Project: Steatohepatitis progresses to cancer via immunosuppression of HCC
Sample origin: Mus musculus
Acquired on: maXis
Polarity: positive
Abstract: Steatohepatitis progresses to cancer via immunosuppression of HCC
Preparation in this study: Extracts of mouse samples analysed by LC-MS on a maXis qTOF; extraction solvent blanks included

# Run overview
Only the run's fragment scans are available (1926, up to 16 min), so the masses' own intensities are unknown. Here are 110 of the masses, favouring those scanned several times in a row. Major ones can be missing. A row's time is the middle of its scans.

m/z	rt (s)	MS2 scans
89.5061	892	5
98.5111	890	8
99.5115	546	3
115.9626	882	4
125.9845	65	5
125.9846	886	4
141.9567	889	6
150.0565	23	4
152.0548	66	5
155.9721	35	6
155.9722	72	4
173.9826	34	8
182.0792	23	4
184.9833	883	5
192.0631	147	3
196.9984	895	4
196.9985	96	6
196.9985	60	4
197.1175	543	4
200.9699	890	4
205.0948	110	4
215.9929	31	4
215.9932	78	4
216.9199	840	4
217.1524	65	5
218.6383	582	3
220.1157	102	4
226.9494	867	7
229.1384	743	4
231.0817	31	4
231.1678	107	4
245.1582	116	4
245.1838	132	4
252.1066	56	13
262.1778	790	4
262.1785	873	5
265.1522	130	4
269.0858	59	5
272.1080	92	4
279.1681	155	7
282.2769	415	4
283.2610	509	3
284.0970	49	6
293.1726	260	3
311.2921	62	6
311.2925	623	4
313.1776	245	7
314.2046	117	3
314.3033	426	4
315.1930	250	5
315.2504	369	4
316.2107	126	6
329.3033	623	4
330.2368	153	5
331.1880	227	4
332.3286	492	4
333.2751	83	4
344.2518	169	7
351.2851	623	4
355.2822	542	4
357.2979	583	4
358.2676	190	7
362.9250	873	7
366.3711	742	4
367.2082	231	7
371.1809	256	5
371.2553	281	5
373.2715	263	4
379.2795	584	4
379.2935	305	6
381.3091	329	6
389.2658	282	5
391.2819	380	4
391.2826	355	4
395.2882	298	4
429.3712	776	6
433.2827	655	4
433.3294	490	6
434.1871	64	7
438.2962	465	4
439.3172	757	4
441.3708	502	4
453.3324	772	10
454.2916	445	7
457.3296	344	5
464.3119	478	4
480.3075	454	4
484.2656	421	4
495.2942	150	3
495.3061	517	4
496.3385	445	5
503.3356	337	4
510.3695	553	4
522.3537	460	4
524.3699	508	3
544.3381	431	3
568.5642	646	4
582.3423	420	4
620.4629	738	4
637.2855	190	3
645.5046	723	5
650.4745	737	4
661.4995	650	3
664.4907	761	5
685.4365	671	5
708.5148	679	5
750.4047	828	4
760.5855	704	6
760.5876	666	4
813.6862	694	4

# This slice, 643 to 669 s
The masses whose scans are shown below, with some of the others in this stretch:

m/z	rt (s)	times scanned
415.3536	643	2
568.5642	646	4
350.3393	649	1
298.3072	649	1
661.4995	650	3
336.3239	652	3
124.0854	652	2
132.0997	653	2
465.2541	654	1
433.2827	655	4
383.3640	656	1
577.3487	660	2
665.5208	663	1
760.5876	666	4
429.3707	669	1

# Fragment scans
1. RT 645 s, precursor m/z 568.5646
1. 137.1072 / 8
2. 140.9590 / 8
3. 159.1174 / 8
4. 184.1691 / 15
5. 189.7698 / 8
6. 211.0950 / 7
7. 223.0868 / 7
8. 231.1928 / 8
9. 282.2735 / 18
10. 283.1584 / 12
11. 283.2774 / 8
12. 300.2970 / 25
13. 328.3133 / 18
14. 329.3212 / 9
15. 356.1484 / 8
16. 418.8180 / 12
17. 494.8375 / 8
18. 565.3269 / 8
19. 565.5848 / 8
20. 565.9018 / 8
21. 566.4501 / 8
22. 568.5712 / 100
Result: Tentative composition C36H74NO3+. This scan alone may not settle the call.

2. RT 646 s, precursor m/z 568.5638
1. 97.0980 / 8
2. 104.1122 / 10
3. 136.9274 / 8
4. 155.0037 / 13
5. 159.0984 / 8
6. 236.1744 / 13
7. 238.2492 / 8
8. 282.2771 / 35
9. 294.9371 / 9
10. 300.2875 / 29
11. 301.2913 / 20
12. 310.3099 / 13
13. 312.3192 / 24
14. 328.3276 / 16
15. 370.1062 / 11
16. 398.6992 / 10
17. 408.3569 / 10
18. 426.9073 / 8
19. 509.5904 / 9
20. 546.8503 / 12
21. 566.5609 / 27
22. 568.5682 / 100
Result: Tentative composition C36H74NO3+. This scan alone may not settle the call.

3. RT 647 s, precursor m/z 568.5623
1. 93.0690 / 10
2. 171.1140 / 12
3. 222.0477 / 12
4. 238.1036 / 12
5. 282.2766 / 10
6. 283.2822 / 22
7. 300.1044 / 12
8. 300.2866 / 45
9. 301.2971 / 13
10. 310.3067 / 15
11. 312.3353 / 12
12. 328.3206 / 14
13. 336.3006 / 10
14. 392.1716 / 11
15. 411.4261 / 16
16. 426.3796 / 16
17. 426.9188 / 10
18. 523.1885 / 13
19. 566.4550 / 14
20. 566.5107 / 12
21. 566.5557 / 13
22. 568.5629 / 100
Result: Tentative composition C36H74NO3+. This scan alone may not settle the call.

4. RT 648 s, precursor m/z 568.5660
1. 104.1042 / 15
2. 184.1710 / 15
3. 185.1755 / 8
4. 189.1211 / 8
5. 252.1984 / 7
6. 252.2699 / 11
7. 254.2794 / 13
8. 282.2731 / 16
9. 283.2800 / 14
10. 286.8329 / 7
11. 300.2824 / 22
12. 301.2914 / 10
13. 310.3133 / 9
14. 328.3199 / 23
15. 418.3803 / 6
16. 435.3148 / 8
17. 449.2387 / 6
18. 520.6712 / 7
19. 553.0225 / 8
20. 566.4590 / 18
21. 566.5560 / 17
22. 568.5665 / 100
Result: Tentative composition C36H74NO3+.

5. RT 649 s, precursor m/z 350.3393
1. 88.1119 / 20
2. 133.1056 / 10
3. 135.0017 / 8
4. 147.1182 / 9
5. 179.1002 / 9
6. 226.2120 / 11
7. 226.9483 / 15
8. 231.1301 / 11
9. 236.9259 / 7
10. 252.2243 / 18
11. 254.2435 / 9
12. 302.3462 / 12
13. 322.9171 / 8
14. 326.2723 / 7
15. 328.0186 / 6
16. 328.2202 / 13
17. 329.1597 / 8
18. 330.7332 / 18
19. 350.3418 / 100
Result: Tentative composition C23H44NO+. This scan alone may not settle the call.

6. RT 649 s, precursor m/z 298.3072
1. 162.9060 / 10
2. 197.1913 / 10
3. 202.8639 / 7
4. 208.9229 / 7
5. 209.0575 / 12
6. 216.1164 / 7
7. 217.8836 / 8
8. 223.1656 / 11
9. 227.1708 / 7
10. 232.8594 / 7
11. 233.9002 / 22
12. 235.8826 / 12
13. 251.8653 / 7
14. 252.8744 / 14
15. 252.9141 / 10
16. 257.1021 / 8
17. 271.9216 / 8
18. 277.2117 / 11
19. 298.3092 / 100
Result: Tentative composition C19H40NO+. This scan alone may not settle the call.

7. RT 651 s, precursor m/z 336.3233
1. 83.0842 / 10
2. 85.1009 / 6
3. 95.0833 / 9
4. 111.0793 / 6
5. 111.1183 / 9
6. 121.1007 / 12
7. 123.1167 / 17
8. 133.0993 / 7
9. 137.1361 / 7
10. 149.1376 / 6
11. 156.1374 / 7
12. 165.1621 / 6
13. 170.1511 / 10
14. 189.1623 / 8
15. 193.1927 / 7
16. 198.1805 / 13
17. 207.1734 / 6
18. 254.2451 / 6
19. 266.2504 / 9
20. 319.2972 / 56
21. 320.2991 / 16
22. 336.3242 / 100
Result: Tentatively the lipid FA 22:2 amide (C22H41NO, [M+H]+). This scan alone may not settle the call.
Fragment ions:
  83.0842: C6H11+
  85.1009: C6H13+
  111.0793: C7H11O+
  111.1183: C8H15+
  121.1007: C9H13+
  123.1167: C9H15+
  133.0993: C10H13+
  156.1374: C9H18NO+ (loss of C13H24)
  165.1621: C12H21+ (loss of C10H21NO)
  207.1734: C14H23O+ (loss of C8H19N)
  254.2451: C16H32NO+ (loss of C6H10)
  266.2504: C17H32NO+ (loss of C5H10)
  319.2972: C22H39O+ (loss of NH3)
  336.3242: C22H42NO+ (precursor)

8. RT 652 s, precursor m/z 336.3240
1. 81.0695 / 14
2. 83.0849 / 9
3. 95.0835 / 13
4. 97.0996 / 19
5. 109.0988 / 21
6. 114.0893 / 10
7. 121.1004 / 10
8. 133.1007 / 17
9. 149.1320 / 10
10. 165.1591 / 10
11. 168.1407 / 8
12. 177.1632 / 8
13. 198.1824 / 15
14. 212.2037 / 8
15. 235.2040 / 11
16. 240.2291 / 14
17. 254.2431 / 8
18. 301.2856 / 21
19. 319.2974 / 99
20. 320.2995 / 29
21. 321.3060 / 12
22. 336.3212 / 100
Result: Precursor loses NH3 to 319.2974, H2O + NH3 to 301.2856. Tentative formulas, best first: C22H42NO+, score 0.59. Top candidate: [M+H]+ of C22H41NO. Under C22H42NO+: assigned product ions: 319.2974 C22H39O+, 301.2856 C22H37+, 235.2040 C16H27O+, 177.1632 C13H21+, 149.1320 C11H17+, 133.1007 C10H13+, 121.1004 C9H13+, 97.0996 C7H13+, 83.0849 C6H11+, 81.0695 C6H9+. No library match.

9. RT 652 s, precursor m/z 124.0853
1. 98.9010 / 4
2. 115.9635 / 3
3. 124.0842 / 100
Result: Reads as inorganic or metal-containing ion. This scan alone may not settle the call.

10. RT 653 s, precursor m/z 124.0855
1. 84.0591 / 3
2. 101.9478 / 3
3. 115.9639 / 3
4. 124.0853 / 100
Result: Tentative composition C6H10N3+. This scan alone may not settle the call.

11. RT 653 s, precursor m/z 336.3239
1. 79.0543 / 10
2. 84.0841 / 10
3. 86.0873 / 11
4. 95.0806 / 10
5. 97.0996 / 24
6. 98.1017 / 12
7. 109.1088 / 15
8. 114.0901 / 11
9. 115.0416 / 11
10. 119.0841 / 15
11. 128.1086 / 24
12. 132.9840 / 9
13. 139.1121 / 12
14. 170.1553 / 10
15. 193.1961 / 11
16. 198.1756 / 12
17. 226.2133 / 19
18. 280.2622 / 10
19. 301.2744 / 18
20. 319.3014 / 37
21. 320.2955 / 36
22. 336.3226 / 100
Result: Tentative composition C22H42NO+. This scan alone may not settle the call.

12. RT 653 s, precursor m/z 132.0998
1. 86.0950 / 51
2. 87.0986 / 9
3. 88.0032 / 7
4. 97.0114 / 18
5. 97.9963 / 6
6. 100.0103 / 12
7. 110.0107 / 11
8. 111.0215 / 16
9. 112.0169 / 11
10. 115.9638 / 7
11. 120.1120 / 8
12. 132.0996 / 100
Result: Precursor loses CH2O2 to 86.0950. Fragments with one fitting formula: 86.0950 C5H12N+. Often a marker: 86.0950 (leucine or isoleucine immonium); isomers are possible. No formula scored well. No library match.

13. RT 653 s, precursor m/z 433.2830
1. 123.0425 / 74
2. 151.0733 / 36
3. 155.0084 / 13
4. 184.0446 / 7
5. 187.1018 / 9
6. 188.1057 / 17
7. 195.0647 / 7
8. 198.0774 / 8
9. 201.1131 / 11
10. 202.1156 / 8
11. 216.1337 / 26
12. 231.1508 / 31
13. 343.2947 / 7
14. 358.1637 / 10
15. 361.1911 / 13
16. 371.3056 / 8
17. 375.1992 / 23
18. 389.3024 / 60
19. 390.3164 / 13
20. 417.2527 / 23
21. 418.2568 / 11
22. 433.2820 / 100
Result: The ion is C28H37N2O2+. This scan alone may not settle the call.

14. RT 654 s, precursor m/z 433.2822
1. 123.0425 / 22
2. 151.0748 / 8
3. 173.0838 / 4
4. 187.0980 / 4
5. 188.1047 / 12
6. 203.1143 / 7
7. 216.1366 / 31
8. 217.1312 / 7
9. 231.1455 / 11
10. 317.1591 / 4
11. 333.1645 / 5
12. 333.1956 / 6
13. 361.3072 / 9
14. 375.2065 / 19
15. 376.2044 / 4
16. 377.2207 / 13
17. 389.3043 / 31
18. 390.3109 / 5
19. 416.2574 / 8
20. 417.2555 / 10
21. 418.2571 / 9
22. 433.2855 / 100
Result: C28H37N2O2+; most likely C28H36N2O2 as [M+H]+. No structure assigned.
Fragment ions:
  123.0425: C7H7O2+
  151.0748: C9H11O2+
  216.1366: C14H18NO+
  217.1312: C13H17N2O+
  333.1956: C22H25N2O+ (loss of C6H12O)
  375.2065: C24H27N2O2+ (loss of C4H10)
  377.2207: C24H29N2O2+ (loss of C4H8)
  416.2574: C28H34NO2+ (loss of NH3)
  417.2555: C27H33N2O2+ (loss of CH4)
  433.2855: C28H37N2O2+ (precursor)
Possible structures for C28H36N2O2 [M+H]+ (probability):
  CCOc1ccc2c(c1)C(C)=CC(C)(C)N2c1cc(OCC)cc2c1NC(C)(C)C=C2C 0.44
  none of these 0.56

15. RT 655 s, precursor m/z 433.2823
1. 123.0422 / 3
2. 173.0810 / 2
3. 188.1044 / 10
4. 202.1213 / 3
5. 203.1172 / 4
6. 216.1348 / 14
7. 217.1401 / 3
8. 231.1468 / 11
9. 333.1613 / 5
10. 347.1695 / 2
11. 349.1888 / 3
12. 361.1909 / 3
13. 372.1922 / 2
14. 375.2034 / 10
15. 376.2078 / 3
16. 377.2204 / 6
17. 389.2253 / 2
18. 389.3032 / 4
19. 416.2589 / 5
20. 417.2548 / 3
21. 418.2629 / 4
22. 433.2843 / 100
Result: The ion is C28H37N2O2+.
Fragment ions:
  123.0422: C7H7O2+
  202.1213: C13H16NO+
  203.1172: C12H15N2O+
  231.1468: C14H19N2O+
  333.1613: C21H21N2O2+ (loss of C7H16)
  349.1888: C22H25N2O2+ (loss of C6H12)
  361.1909: C23H25N2O2+ (loss of C5H12)
  375.2034: C24H27N2O2+ (loss of C4H10)
  377.2204: C24H29N2O2+ (loss of C4H8)
  389.2253: C25H29N2O2+ (loss of C3H8)
  416.2589: C28H34NO2+ (loss of NH3)
  417.2548: C27H33N2O2+ (loss of CH4)
  433.2843: C28H37N2O2+ (precursor)

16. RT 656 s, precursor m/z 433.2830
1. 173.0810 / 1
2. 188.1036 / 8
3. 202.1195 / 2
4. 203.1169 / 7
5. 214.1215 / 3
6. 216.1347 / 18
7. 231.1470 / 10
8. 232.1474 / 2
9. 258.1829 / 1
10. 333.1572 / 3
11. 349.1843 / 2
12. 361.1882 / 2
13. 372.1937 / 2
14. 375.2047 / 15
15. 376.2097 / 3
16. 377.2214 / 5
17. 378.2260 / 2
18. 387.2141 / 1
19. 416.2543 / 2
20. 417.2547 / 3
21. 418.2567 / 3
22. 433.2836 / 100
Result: The ion is C28H37N2O2+. Class: Quinolines and derivatives.
Fragment ions:
  203.1169: C12H15N2O+
  214.1215: C14H16NO+
  231.1470: C14H19N2O+
  258.1829: C17H24NO+ (loss of C11H13NO)
  333.1572: C21H21N2O2+ (loss of C7H16)
  361.1882: C23H25N2O2+ (loss of C5H12)
  375.2047: C24H27N2O2+ (loss of C4H10)
  377.2214: C24H29N2O2+ (loss of C4H8)
  416.2543: C28H34NO2+ (loss of NH3)
  417.2547: C27H33N2O2+ (loss of CH4)
  433.2836: C28H37N2O2+ (precursor)

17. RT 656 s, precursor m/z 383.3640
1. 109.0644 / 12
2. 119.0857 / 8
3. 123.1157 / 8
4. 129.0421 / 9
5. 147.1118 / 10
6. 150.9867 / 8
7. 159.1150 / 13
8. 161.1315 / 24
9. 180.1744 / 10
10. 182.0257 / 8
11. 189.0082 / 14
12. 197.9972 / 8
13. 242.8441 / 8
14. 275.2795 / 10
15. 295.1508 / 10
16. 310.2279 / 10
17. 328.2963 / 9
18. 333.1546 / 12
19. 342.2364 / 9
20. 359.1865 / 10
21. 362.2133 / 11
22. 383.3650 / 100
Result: Tentative composition C28H47+. This scan alone may not settle the call.

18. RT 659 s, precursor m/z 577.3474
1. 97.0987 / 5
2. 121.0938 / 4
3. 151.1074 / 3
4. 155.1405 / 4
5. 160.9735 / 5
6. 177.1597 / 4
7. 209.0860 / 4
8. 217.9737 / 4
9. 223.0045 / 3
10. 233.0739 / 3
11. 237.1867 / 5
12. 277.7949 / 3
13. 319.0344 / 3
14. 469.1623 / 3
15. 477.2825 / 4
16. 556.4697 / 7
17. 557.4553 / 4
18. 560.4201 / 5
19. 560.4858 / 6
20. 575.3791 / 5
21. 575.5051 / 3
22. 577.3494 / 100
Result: Tentative composition C34H50NaO6+. This ion alone may not settle the call.

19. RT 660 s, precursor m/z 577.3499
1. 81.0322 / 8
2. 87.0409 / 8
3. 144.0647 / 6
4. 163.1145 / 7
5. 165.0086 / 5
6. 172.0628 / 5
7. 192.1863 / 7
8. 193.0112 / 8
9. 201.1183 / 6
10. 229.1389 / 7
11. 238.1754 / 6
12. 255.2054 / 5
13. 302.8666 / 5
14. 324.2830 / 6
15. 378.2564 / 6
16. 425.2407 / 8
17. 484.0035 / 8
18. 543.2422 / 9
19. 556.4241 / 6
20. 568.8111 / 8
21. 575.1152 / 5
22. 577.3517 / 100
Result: Tentative composition C34H50NaO6+. This ion alone may not settle the call.

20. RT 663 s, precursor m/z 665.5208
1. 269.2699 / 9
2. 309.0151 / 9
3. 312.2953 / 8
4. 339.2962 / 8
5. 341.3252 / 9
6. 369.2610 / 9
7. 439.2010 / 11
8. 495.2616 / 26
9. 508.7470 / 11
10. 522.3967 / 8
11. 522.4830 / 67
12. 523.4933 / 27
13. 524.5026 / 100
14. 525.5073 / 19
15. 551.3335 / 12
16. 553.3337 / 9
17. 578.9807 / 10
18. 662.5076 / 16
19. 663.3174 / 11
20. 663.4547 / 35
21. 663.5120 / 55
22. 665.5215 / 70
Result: The ion is C35H74N2O7P+. This scan alone may not settle the call.

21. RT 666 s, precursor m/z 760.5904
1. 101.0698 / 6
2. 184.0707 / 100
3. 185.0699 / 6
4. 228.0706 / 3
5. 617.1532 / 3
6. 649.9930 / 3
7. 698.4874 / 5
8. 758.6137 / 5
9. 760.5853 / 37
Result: Tentative composition C42H83NO8P+.

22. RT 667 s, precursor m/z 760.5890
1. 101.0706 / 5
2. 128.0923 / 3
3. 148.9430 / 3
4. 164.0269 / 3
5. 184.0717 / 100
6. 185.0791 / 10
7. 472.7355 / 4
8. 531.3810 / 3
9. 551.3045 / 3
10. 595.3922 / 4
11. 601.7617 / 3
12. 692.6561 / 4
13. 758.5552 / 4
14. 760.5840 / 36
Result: C42H83NO8P+; most likely C42H82NO8P as [M+H]+. No structure assigned. Class: Glycerophospholipids.
Fragment ions:
  184.0717: C5H15NO4P+
  185.0791: C9H13O4+
  760.5840: C42H83NO8P+ (precursor)

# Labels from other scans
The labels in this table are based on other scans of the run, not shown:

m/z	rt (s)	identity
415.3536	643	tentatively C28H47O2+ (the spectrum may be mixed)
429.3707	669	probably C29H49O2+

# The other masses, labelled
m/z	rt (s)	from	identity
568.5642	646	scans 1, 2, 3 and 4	tentatively C36H74NO3+
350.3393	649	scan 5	tentatively C23H44NO+
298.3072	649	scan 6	tentatively C19H40NO+
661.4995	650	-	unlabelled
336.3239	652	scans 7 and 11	tentatively FA 22:2 amide, C22H41NO [M+H]+, usually a lab contaminant
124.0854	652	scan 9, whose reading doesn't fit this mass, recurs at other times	unlabelled (perhaps background, or a peak's tail)
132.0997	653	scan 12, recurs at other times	unlabelled (perhaps background, or a peak's tail)
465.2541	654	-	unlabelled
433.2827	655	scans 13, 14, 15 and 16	probably C28H36N2O2 [M+H]+
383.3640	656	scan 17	tentatively C28H47+
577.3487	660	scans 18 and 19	tentatively C34H50NaO6+
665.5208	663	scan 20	probably C35H74N2O7P+
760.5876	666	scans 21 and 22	probably C42H82NO8P [M+H]+